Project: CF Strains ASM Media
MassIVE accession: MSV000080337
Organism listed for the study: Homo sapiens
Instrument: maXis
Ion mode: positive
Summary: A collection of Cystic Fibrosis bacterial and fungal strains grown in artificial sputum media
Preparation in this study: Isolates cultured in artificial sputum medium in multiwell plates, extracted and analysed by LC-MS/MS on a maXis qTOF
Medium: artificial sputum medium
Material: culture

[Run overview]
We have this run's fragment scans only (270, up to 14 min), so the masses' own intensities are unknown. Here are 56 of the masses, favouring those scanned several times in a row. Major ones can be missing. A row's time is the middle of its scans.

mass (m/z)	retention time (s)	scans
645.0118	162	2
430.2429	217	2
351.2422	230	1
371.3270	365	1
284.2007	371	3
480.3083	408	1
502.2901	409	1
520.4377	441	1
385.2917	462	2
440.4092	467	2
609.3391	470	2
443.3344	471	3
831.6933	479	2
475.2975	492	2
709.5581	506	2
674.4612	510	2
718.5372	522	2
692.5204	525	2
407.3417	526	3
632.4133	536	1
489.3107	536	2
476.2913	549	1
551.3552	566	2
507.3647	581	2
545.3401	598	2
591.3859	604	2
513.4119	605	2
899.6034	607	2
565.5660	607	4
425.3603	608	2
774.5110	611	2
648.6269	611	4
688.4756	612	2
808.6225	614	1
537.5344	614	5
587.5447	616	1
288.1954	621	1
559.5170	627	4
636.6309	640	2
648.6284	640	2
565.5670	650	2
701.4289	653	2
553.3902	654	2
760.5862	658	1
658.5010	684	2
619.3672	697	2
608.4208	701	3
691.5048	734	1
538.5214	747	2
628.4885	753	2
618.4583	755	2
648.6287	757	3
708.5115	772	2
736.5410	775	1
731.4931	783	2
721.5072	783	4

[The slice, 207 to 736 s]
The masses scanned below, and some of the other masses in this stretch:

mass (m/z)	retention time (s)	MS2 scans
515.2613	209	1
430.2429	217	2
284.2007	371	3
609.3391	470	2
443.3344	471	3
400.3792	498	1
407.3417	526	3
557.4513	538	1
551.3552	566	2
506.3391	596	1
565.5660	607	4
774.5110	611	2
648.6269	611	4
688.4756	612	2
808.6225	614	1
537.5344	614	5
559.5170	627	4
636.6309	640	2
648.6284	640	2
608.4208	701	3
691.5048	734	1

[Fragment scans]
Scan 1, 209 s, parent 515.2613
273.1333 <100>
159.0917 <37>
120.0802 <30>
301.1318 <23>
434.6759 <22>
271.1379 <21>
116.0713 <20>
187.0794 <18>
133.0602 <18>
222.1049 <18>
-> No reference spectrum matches. Formula: undetermined. Small ions: 116.0713 C5H10NO2+.

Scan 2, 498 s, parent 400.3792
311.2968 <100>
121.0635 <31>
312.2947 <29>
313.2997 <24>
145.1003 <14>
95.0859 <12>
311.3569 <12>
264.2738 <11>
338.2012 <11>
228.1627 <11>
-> Ion formula probably C24H50NO3+. This scan alone may not settle the call. (p = 0.89).
Assigned peaks:
- 311.2968 = C20H39O2+ (loss of C4H11NO)
- 145.1003 = C11H13+
- 121.0635 = C8H9O+
- 95.0859 = C7H11+

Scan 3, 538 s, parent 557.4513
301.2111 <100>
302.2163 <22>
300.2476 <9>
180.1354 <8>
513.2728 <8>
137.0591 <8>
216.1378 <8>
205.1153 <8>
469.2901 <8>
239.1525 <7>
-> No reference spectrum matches. Formula: undetermined.

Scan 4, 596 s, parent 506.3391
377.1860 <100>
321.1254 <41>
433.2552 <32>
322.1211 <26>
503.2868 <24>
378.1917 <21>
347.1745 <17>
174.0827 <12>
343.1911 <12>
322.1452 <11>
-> Ion formula probably C29H49NO4P+. This ion alone may not settle the call.

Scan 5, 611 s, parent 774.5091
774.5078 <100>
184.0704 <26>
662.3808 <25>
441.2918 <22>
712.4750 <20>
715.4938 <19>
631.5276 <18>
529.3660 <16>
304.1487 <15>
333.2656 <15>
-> Ion formula probably C44H73NO8P+. (p = 0.57).
Assigned peaks:
- 662.3808 = C36H57NO8P+
- 631.5276 = C40H71O5+
- 529.3660 = C29H54O6P+
- 333.2656 = C18H37O5+

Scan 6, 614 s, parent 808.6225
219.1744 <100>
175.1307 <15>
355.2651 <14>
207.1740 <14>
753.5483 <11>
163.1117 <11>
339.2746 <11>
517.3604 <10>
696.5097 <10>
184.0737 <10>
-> Ion formula probably C45H88NNaO7P+. This ion alone may not settle the call. (p = 0.57).
Assigned peaks:
- 517.3604 = C26H55NaO6P+
- 355.2651 = C24H35O2+
- 219.1744 = C15H23O+
- 207.1740 = C14H23O+
- 163.1117 = C11H15O+

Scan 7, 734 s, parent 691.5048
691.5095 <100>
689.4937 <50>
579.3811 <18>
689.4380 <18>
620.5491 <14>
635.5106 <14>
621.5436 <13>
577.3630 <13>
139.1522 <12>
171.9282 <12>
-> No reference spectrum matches. Formula: undetermined.

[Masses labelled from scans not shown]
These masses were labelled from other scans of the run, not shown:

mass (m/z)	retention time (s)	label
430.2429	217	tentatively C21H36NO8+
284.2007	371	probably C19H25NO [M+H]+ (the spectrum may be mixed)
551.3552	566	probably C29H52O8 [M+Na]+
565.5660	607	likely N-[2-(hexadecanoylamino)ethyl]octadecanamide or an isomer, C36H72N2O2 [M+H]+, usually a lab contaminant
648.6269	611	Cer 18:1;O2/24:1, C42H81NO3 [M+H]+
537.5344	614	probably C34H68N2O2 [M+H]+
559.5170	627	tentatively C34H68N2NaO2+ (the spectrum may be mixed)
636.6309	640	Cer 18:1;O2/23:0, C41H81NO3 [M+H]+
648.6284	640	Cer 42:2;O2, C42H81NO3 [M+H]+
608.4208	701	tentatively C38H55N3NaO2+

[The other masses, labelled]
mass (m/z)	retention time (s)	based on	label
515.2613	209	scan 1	unknown
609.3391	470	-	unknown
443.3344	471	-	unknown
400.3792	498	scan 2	tentatively C24H50NO3+
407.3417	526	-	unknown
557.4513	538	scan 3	unknown
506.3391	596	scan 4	tentatively C29H49NO4P+
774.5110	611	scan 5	tentatively C44H73NO8P+
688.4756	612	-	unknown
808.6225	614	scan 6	tentatively C45H88NNaO7P+
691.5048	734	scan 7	unknown